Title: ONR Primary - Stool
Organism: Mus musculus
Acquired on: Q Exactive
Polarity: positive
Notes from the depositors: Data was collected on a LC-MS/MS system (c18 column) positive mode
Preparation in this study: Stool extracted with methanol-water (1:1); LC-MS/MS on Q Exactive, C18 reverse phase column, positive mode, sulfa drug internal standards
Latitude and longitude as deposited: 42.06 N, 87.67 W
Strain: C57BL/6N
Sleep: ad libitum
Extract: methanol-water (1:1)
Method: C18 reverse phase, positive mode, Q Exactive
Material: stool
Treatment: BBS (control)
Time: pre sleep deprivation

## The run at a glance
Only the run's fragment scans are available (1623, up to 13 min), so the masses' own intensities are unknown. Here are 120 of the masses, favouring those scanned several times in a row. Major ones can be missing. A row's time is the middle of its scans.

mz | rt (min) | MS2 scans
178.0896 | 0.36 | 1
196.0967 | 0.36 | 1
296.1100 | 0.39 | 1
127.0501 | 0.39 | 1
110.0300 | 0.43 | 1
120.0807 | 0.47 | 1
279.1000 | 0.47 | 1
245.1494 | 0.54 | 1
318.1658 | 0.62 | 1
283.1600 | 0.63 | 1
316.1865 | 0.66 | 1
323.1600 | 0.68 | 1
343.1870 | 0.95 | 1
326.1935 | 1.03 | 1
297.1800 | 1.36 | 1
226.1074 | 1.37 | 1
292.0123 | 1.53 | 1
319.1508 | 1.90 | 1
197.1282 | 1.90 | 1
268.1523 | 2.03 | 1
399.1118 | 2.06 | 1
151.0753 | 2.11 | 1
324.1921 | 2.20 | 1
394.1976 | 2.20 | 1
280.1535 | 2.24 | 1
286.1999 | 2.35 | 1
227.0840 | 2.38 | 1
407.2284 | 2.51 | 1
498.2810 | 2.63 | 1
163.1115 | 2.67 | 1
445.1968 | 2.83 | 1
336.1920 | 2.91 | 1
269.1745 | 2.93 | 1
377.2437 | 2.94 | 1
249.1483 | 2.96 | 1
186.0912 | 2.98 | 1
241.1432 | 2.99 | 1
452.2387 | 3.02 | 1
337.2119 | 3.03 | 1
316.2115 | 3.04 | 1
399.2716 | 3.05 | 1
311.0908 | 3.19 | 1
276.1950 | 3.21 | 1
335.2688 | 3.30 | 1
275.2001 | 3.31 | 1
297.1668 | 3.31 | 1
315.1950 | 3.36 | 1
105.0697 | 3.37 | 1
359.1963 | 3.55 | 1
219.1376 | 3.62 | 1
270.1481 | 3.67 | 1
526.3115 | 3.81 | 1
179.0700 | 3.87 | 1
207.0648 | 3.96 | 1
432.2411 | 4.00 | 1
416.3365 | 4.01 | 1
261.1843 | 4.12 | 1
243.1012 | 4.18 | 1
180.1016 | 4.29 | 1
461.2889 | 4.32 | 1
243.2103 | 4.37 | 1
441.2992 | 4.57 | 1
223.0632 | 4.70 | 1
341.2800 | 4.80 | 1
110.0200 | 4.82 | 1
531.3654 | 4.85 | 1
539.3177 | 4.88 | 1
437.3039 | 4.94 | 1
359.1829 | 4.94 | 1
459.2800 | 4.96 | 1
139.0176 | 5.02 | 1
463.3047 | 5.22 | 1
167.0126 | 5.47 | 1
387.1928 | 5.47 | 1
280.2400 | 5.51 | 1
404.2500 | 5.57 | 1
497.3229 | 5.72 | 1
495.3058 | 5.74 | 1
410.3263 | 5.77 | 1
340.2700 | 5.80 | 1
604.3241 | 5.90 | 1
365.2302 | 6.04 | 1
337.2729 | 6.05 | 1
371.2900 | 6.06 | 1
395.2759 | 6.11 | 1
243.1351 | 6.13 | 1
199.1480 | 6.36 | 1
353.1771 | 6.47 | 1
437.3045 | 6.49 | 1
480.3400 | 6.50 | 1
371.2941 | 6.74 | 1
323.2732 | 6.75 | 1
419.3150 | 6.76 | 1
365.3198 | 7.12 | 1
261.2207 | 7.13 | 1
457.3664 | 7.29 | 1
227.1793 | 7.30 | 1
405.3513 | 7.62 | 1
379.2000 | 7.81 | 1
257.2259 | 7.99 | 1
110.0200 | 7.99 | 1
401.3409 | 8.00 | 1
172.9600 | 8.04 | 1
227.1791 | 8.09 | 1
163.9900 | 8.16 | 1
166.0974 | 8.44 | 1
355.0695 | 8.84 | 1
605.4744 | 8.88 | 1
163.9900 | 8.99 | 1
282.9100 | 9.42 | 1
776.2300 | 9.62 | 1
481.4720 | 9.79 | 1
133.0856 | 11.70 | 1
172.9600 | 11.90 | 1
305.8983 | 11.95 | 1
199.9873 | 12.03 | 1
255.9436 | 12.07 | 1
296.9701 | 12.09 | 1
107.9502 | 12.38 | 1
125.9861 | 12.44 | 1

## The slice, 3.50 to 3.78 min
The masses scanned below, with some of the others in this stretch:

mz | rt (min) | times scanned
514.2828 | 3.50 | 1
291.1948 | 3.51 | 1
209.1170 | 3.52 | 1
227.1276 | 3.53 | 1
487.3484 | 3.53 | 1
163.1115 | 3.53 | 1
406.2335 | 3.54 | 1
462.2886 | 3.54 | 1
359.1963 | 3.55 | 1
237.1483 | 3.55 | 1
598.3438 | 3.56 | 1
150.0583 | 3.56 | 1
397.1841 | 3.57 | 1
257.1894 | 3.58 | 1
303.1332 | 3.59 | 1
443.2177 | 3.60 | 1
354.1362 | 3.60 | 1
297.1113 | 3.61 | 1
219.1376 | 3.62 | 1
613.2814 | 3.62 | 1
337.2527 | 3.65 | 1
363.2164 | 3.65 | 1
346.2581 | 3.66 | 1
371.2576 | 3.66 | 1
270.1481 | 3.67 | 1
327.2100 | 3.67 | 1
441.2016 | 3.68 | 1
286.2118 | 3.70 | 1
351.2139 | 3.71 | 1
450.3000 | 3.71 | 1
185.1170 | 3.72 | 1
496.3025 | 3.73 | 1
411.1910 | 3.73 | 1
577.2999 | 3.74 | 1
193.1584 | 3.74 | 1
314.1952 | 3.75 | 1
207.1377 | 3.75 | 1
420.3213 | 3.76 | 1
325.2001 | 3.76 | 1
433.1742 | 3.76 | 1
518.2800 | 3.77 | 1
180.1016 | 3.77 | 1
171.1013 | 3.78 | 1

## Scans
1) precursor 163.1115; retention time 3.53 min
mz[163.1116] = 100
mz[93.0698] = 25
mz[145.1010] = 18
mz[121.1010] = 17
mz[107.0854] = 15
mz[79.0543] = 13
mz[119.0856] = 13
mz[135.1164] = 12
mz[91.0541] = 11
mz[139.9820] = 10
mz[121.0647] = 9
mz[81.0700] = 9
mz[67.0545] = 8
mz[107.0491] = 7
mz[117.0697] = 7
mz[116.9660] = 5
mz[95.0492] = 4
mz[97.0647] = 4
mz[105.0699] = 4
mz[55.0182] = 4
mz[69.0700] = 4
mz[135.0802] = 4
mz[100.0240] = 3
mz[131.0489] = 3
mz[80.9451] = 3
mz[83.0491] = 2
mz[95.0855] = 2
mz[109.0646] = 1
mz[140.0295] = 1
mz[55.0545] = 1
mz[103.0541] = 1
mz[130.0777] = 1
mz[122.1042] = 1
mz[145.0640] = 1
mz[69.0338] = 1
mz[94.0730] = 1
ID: Level 3: related to the [M+H-2H2O]+ ion of Dihydrojasmonic Acid, CCCCCC1C(=O)CCC1CC(=O)O, with -CH2 (-14.0157 Da). Ion formula C11H15O+. The formula is firmer than the structure.
Peak formulas, by exact mass:
- 163.1116 precursor
- 145.1010 C11H13+
- 135.1164 C10H15+
- 135.0802 C9H11O+
- 121.1010 C9H13+
- 121.0647 C8H9O+
- 119.0856 C9H11+
- 117.0697 C9H9+
- 109.0646 C7H9O+
- 107.0854 C8H11+
- 107.0491 C7H7O+
- 105.0699 C8H9+
- 103.0541 C8H7+
- 97.0647 C6H9O+
- 95.0855 C7H11+
- 95.0492 C6H7O+
- 93.0698 C7H9+
- 91.0541 C7H7+
- 83.0491 C5H7O+
- 81.0700 C6H9+
- 79.0543 C6H7+
- 69.0700 C5H9+
- 69.0338 C4H5O+
- 67.0545 C5H7+
- 55.0545 C4H7+
- 55.0182 C3H3O+

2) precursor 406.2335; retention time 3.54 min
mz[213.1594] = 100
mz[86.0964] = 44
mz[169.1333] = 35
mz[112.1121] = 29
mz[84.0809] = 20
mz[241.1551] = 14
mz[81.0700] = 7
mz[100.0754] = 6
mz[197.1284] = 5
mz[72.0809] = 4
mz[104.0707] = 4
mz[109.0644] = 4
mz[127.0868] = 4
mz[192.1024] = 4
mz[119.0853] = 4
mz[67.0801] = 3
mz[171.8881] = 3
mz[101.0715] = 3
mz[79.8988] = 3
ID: Likely formula C21H31N3O5 ([M+H]+, ion C21H32N3O5+). (p = 0.93).
Peak formulas, by exact mass:
- 241.1551 C12H21N2O3+
- 213.1594 C11H21N2O2+
- 197.1284 C10H17N2O2+
- 169.1333 C9H17N2O+
- 112.1121 C7H14N+
- 109.0644 C7H9O+
- 104.0707 C4H10NO2+
- 100.0754 C5H10NO+
- 86.0964 C5H12N+
- 84.0809 C5H10N+
- 81.0700 C6H9+
- 72.0809 C4H10N+

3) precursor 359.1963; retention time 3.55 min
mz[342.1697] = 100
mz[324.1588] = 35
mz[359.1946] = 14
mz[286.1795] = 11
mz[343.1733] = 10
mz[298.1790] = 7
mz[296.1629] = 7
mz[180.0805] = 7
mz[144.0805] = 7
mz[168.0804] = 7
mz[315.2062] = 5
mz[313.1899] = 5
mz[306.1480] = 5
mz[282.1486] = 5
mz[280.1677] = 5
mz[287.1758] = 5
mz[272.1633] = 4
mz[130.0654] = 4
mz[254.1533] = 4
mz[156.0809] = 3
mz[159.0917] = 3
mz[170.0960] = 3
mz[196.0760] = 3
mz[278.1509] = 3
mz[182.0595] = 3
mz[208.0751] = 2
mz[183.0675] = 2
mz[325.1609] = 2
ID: Likely formula C20H26N2O4 ([M+H]+, ion C20H27N2O4+). (p = 0.90).
Structure candidates for C20H26N2O4 [M+H]+, most likely first:
- 0.17 O=C(O)CCCCCCCC1NC(C(=O)O)Cc2c1[nH]c1ccccc21 (in silico)
- 0.83 something else
Peak formulas, by exact mass:
- 359.1946 precursor
- 342.1697 C20H24NO4+
- 324.1588 C20H22NO3+
- 315.2062 C19H27N2O2+
- 313.1899 C19H25N2O2+
- 306.1480 C20H20NO2+
- 298.1790 C19H24NO2+
- 287.1758 C17H23N2O2+
- 286.1795 C18H24NO2+
- 282.1486 C18H20NO2+
- 272.1633 C17H22NO2+
- 180.0805 C13H10N+
- 168.0804 C12H10N+
- 144.0805 C10H10N+

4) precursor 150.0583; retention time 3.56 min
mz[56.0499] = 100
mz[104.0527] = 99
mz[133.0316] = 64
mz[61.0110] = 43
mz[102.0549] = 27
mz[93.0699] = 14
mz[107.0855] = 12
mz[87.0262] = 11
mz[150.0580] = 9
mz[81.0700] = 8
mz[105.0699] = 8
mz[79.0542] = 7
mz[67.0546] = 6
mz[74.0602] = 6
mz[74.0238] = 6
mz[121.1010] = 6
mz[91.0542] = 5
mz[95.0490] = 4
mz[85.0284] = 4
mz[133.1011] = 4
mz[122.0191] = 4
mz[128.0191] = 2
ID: [M+H]+ of Methionine (C5H11NO2S); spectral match. CSCCC(N)C(=O)O.
Peak formulas, by exact mass:
- 150.0580 precursor
- 133.0316 C5H9O2S+
- 104.0527 C4H10NS+
- 102.0549 C4H8NO2+
- 87.0262 C4H7S+
- 85.0284 C4H5O2+
- 74.0602 C3H8NO+
- 74.0238 C2H4NO2+
- 61.0110 C2H5S+
- 56.0499 C3H6N+

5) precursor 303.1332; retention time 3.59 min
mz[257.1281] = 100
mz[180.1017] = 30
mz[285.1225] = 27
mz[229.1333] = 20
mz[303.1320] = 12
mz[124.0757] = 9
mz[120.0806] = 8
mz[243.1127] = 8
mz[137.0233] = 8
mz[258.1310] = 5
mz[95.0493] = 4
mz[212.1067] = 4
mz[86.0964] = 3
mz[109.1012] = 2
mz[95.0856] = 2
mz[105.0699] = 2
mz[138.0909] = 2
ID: Likely formula C16H18N2O4 ([M+H]+, ion C16H19N2O4+). (p = 0.90).
Structure candidates for C16H18N2O4 [M+H]+, most likely first:
- 0.17 C=CC1=C(C)C(=CC2=C(C)C(CCC(=O)O)C(=O)N2)NC1=O
- 0.83 something else
Peak formulas, by exact mass:
- 303.1320 precursor
- 285.1225 C16H17N2O3+
- 257.1281 C15H17N2O2+
- 243.1127 C14H15N2O2+
- 229.1333 C14H17N2O+
- 180.1017 C10H14NO2+
- 137.0233 C7H5O3+
- 124.0757 C7H10NO+
- 120.0806 C8H10N+

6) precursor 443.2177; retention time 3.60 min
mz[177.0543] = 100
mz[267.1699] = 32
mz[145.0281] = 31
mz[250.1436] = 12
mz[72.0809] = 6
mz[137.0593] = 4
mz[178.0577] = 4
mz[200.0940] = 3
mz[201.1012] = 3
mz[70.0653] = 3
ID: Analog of Diferuloyl putrescine (COc1cc(C=CC(=O)NCCCCNC(=O)C=Cc2ccc(O)c(OC)c2)ccc1O); mass difference +2.0157, +H2. So [M+H]+ of C24H30N2O6. Reads as two more hydrogens (a reduced form). The formula is firmer than the structure.
Peak formulas, by exact mass:
- 267.1699 C14H23N2O3+
- 250.1436 C14H20NO3+
- 177.0543 C10H9O3+
- 145.0281 C9H5O2+

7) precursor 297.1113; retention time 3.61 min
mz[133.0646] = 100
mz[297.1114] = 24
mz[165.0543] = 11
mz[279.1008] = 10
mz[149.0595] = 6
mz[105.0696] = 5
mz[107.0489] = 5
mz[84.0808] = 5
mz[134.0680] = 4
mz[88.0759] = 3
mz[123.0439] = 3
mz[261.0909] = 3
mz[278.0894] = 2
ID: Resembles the [M+H-H2O]+ spectrum of Enterolactone (O=C1OCC(Cc2cccc(O)c2)C1Cc1cccc(O)c1, m/z 281.1172); the precursor differs by +O. Ion formula C18H17O4+. Reads as an extra oxygen (hydroxylated or oxidized form). Treat the relationship as a lead only.
Peak formulas, by exact mass:
- 297.1114 precursor
- 279.1008 C18H15O3+
- 261.0909 C18H13O2+
- 165.0543 C9H9O3+
- 149.0595 C9H9O2+
- 133.0646 C9H9O+
- 123.0439 C7H7O2+
- 107.0489 C7H7O+
- 105.0696 C8H9+

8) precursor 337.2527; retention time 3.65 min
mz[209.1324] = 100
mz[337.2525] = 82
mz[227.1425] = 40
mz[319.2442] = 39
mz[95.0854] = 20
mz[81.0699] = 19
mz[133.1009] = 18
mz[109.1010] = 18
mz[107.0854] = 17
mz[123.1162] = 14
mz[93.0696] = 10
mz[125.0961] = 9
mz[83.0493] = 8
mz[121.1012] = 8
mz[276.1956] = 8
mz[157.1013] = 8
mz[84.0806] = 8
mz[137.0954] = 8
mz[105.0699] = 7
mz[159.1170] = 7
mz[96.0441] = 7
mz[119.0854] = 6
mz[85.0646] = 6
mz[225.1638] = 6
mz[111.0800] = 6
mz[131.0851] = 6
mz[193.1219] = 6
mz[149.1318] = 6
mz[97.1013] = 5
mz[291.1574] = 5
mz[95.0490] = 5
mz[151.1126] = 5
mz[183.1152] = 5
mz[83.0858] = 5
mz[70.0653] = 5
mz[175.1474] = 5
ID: The ion is C24H33O+. (p = 0.92).
Peak formulas, by exact mass:
- 337.2525 precursor
- 227.1425 C16H19O+
- 225.1638 C17H21+
- 209.1324 C16H17+
- 175.1474 C13H19+
- 159.1170 C12H15+
- 157.1013 C12H13+
- 151.1126 C10H15O+
- 149.1318 C11H17+
- 137.0954 C9H13O+
- 133.1009 C10H13+
- 131.0851 C10H11+
- 125.0961 C8H13O+
- 123.1162 C9H15+
- 121.1012 C9H13+
- 119.0854 C9H11+
- 111.0800 C7H11O+
- 109.1010 C8H13+
- 107.0854 C8H11+
- 105.0699 C8H9+
- 97.1013 C7H13+
- 95.0854 C7H11+
- 95.0490 C6H7O+
- 93.0696 C7H9+
- 85.0646 C5H9O+
- 83.0858 C6H11+
- 83.0493 C5H7O+
- 81.0699 C6H9+

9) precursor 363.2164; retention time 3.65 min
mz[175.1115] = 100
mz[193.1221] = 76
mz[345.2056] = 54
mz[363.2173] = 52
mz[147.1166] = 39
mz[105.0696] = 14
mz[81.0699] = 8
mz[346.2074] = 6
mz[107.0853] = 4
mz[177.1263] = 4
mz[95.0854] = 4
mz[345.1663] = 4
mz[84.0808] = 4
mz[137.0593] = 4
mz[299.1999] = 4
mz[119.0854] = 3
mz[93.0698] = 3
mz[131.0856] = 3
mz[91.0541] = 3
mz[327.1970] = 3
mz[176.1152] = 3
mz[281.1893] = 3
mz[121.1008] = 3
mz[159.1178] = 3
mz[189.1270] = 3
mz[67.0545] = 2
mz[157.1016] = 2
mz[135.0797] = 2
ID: The ion is C21H31O5+. (p = 1.00).
Peak formulas, by exact mass:
- 363.2173 precursor
- 345.2056 C21H29O4+
- 193.1221 C12H17O2+
- 177.1263 C12H17O+
- 175.1115 C12H15O+
- 147.1166 C11H15+
- 107.0853 C8H11+
- 105.0696 C8H9+
- 95.0854 C7H11+
- 81.0699 C6H9+

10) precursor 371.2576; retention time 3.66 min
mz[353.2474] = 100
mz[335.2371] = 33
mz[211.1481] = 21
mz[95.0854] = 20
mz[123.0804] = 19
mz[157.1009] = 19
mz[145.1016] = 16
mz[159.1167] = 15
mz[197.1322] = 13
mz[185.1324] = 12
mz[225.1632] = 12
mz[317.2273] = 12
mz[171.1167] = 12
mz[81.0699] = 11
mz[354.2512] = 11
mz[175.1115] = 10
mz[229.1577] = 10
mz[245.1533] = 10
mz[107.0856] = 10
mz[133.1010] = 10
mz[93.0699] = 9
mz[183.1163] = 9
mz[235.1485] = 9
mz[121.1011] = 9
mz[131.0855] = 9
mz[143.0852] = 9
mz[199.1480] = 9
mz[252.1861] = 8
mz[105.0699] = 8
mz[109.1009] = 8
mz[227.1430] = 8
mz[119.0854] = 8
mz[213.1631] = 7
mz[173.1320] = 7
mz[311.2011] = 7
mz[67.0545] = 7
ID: The ion is C24H35O3+. (p = 1.00). Class: Steroids and steroid derivatives.
Peak formulas, by exact mass:
- 353.2474 C24H33O2+
- 335.2371 C24H31O+
- 317.2273 C24H29+
- 311.2011 C21H27O2+
- 245.1533 C16H21O2+
- 229.1577 C16H21O+
- 227.1430 C16H19O+
- 225.1632 C17H21+
- 213.1631 C16H21+
- 211.1481 C16H19+
- 199.1480 C15H19+
- 197.1322 C15H17+
- 185.1324 C14H17+
- 183.1163 C14H15+
- 175.1115 C12H15O+
- 173.1320 C13H17+
- 171.1167 C13H15+
- 159.1167 C12H15+
- 157.1009 C12H13+
- 145.1016 C11H13+
- 143.0852 C11H11+
- 133.1010 C10H13+
- 131.0855 C10H11+
- 123.0804 C8H11O+
- 121.1011 C9H13+
- 119.0854 C9H11+
- 109.1009 C8H13+
- 107.0856 C8H11+
- 105.0699 C8H9+
- 95.0854 C7H11+
- 93.0699 C7H9+
- 81.0699 C6H9+
- 67.0545 C5H7+

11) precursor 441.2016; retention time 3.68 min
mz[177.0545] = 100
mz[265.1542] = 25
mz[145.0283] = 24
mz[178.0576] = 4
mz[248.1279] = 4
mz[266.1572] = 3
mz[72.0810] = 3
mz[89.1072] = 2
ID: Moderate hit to Diferuloyl putrescine, COc1cc(C=CC(=O)NCCCCNC(=O)C=Cc2ccc(O)c(OC)c2)ccc1O; C24H28N2O6 as [M+H]+. The formula is firmer than the structure. Class: Phenols.
Peak formulas, by exact mass:
- 265.1542 C14H21N2O3+
- 248.1279 C14H18NO3+
- 177.0545 C10H9O3+
- 145.0283 C9H5O2+

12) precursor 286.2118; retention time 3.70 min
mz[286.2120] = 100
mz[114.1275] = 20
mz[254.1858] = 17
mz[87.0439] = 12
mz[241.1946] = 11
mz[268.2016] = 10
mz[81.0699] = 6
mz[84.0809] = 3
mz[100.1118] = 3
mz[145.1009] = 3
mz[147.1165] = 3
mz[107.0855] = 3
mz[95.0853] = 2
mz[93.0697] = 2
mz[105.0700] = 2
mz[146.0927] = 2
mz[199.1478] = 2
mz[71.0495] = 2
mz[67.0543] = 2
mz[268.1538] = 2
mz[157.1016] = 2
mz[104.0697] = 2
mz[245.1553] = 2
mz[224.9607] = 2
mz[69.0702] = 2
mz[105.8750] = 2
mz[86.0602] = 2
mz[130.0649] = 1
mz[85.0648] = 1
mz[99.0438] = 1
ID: Formula only (level 4): C14H27N3O3, [M+H]+.
Peak formulas, by exact mass:
- 286.2120 precursor
- 268.2016 C14H26N3O2+
- 254.1858 C13H24N3O2+
- 157.1016 C12H13+
- 147.1165 C11H15+
- 146.0927 C5H12N3O2+
- 145.1009 C11H13+
- 130.0649 C9H8N+
- 114.1275 C7H16N+
- 107.0855 C8H11+
- 105.0700 C8H9+
- 104.0697 C4H10NO2+
- 100.1118 C6H14N+
- 99.0438 C5H7O2+
- 95.0853 C7H11+
- 93.0697 C7H9+
- 87.0439 C4H7O2+
- 86.0602 C4H8NO+
- 85.0648 C5H9O+
- 84.0809 C5H10N+
- 81.0699 C6H9+
- 71.0495 C4H7O+
- 69.0702 C5H9+
- 67.0543 C5H7+

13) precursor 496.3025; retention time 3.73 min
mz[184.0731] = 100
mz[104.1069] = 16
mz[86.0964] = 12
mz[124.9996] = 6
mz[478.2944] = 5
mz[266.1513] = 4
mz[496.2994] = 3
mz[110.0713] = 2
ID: [M+H]+ of PC 15:0, C23H46NO8P. (p = 0.95).
Peak formulas, by exact mass:
- 496.2994 precursor
- 478.2944 C23H45NO7P+
- 184.0731 C5H15NO4P+
- 124.9996 C2H6O4P+
- 104.1069 C5H14NO+
- 86.0964 C5H12N+

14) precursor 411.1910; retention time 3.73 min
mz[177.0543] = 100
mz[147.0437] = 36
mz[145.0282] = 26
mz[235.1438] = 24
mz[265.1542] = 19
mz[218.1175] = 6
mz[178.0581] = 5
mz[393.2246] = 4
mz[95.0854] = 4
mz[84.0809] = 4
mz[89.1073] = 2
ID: Likely COc1cc(C=CC(=O)NCCCCNC(=O)C=Cc2ccc(O)cc2)ccc1O (C23H26N2O5, [M+H]+). (p = 0.71).
Structure candidates for C23H26N2O5 [M+H]+, most likely first:
- 0.71 COc1cc(C=CC(=O)NCCCCNC(=O)C=Cc2ccc(O)cc2)ccc1O
- 0.04 Coumaroyl feruloylputrescine, COc1cc(C=CC(=O)N(CCCCN)C(=O)C=Cc2ccc(O)cc2)ccc1O
- 0.25 something else
Peak formulas, by exact mass:
- 265.1542 C14H21N2O3+
- 235.1438 C13H19N2O2+ (piece *NCCCCNC(=O)C=Cc1ccc(O)cc1)
- 218.1175 C13H16NO2+ (piece *CCCCNC(=O)C=Cc1ccc(O)cc1)
- 177.0543 C10H9O3+ feruloyl acylium
- 147.0437 C9H7O2+ coumaroyl acylium
- 145.0282 C9H5O2+
- 95.0854 C7H11+

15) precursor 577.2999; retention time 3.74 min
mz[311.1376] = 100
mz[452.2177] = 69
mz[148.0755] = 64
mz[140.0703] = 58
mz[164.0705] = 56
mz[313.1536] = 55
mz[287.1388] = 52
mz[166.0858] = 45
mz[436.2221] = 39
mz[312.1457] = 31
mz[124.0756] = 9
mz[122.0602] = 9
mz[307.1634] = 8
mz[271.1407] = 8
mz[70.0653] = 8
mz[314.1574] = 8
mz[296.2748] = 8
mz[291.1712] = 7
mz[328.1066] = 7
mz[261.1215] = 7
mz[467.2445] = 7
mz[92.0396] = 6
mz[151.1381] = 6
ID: Tentative composition C32H41N4O6+. (p = 0.58).
Peak formulas, by exact mass:
- 452.2177 C25H30N3O5+
- 436.2221 C25H30N3O4+
- 328.1066 C20H14N3O2+
- 313.1536 C18H21N2O3+
- 312.1457 C18H20N2O3+•
- 311.1376 C18H19N2O3+
- 291.1712 C16H23N2O3+
- 287.1388 C16H19N2O3+
- 271.1407 C11H19N4O4+
- 166.0858 C9H12NO2+
- 164.0705 C9H10NO2+
- 148.0755 C9H10NO+
- 140.0703 C7H10NO2+
- 124.0756 C7H10NO+
- 122.0602 C7H8NO+
- 70.0653 C4H8N+

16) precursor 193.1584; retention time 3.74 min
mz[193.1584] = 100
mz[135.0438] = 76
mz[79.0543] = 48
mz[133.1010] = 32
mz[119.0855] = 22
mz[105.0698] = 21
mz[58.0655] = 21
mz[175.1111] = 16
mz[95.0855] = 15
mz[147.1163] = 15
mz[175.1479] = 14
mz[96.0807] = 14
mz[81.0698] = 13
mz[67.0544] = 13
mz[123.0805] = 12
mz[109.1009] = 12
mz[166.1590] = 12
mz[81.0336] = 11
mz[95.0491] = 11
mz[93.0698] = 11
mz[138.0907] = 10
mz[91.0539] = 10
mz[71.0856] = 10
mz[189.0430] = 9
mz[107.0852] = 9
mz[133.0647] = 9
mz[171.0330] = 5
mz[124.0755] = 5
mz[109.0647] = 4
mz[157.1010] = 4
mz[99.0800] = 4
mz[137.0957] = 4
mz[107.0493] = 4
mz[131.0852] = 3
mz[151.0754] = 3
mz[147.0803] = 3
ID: The ion is C13H21O+. (p = 0.99).
Peak formulas, by exact mass:
- 193.1584 precursor
- 175.1479 C13H19+
- 147.1163 C11H15+
- 137.0957 C9H13O+
- 133.1010 C10H13+
- 131.0852 C10H11+
- 123.0805 C8H11O+
- 119.0855 C9H11+
- 109.1009 C8H13+
- 109.0647 C7H9O+
- 107.0852 C8H11+
- 107.0493 C7H7O+
- 105.0698 C8H9+
- 99.0800 C6H11O+
- 95.0855 C7H11+
- 95.0491 C6H7O+
- 93.0698 C7H9+
- 91.0539 C7H7+
- 81.0698 C6H9+
- 81.0336 C5H5O+
- 79.0543 C6H7+
- 71.0856 C5H11+
- 67.0544 C5H7+

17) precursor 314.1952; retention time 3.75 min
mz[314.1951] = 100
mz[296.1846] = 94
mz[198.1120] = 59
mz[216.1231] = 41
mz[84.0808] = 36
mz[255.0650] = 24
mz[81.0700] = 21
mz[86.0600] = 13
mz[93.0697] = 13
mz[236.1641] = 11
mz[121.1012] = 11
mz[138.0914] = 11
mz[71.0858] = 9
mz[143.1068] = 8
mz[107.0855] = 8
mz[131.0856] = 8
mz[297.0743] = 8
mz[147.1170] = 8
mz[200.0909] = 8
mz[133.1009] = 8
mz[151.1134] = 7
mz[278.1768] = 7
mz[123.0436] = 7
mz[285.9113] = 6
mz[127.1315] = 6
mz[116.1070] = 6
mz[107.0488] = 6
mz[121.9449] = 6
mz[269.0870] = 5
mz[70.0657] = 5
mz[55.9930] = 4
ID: Likely formula C16H27NO5 ([M+H]+, ion C16H28NO5+). (p = 0.78).
Peak formulas, by exact mass:
- 314.1951 precursor
- 296.1846 C16H26NO4+
- 236.1641 C14H22NO2+
- 216.1231 C10H18NO4+
- 200.0909 C9H14NO4+
- 198.1120 C10H16NO3+
- 147.1170 C11H15+
- 143.1068 C8H15O2+
- 138.0914 C8H12NO+
- 133.1009 C10H13+
- 131.0856 C10H11+
- 123.0436 C7H7O2+
- 121.1012 C9H13+
- 116.1070 C6H14NO+
- 107.0855 C8H11+
- 107.0488 C7H7O+
- 93.0697 C7H9+
- 86.0600 C4H8NO+
- 84.0808 C5H10N+
- 81.0700 C6H9+
- 71.0858 C5H11+
- 70.0657 C4H8N+

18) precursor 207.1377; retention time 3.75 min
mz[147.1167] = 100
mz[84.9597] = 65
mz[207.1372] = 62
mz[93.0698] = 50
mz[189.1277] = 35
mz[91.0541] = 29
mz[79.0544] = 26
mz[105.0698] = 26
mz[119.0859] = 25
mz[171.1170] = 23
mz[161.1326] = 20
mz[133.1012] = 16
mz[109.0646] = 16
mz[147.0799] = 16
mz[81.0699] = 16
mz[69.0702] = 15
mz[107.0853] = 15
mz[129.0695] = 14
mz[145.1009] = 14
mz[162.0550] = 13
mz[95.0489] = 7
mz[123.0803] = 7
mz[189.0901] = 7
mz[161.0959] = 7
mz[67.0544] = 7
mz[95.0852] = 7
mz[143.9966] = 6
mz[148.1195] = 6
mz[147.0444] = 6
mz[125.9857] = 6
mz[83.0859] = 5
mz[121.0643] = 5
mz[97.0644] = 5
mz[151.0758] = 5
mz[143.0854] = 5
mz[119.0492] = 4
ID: The ion is C13H19O2+. (p = 1.00).
Peak formulas, by exact mass:
- 207.1372 precursor
- 189.1277 C13H17O+
- 171.1170 C13H15+
- 161.1326 C12H17+
- 161.0959 C11H13O+
- 151.0758 C9H11O2+
- 147.1167 C11H15+
- 147.0799 C10H11O+
- 145.1009 C11H13+
- 143.0854 C11H11+
- 133.1012 C10H13+
- 129.0695 C10H9+
- 123.0803 C8H11O+
- 121.0643 C8H9O+
- 119.0859 C9H11+
- 119.0492 C8H7O+
- 109.0646 C7H9O+
- 107.0853 C8H11+
- 105.0698 C8H9+
- 97.0644 C6H9O+
- 95.0852 C7H11+
- 95.0489 C6H7O+
- 93.0698 C7H9+
- 91.0541 C7H7+
- 83.0859 C6H11+
- 81.0699 C6H9+
- 79.0544 C6H7+
- 69.0702 C5H9+
- 67.0544 C5H7+

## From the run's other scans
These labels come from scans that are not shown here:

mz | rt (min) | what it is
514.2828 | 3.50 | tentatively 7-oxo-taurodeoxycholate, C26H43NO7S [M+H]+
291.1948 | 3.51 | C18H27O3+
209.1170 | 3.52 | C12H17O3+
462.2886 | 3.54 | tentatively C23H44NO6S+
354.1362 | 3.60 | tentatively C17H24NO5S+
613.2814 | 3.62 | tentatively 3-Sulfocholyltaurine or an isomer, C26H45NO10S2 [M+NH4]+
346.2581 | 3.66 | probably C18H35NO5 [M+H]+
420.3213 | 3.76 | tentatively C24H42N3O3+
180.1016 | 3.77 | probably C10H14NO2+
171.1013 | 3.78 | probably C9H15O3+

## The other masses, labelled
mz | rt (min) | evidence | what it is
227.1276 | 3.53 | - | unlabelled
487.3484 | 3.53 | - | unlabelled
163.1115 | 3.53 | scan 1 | C11H15O+
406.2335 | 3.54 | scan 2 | probably C21H31N3O5 [M+H]+
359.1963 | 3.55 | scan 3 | probably C20H26N2O4 [M+H]+
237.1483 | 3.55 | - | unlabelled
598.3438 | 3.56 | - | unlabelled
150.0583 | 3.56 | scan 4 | putatively Methionine, C5H11NO2S [M+H]+
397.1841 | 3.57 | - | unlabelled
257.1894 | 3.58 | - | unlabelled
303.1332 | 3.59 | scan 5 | probably C16H18N2O4 [M+H]+
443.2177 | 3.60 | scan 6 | probably C24H30N2O6 [M+H]+
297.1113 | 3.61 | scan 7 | C18H17O4+
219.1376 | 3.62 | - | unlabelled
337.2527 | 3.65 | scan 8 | C24H33O+
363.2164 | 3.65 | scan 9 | C21H31O5+
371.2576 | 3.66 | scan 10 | C24H35O3+
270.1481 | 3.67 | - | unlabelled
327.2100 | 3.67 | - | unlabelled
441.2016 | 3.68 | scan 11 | tentatively Diferuloyl putrescine or an isomer, C24H28N2O6 [M+H]+
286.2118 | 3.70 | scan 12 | probably C14H27N3O3 [M+H]+
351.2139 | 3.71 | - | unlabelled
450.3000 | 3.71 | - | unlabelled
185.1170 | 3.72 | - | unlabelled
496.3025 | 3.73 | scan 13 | PC 15:0, C23H46NO8P [M+H]+
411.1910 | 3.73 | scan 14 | likely COc1cc(C=CC(=O)NCCCCNC(=O)C=Cc2ccc(O)cc2)ccc1O, C23H26N2O5 [M+H]+
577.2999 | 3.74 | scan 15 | tentatively C32H41N4O6+
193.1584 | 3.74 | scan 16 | C13H21O+
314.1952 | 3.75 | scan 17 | probably C16H27NO5 [M+H]+
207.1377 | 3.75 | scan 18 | C13H19O2+
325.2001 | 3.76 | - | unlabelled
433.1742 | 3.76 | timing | probably [M+Na]+ of the molecule that gives 411.1910 (C23H26N2O5)
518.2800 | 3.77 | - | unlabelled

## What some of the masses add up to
- At 3.73 min, 2 masses probably come from one molecule, likely COc1cc(C=CC(=O)NCCCCNC(=O)C=Cc2ccc(O)cc2)ccc1O (C23H26N2O5): 411.1910 [M+H]+ and 433.1742 [M+Na]+.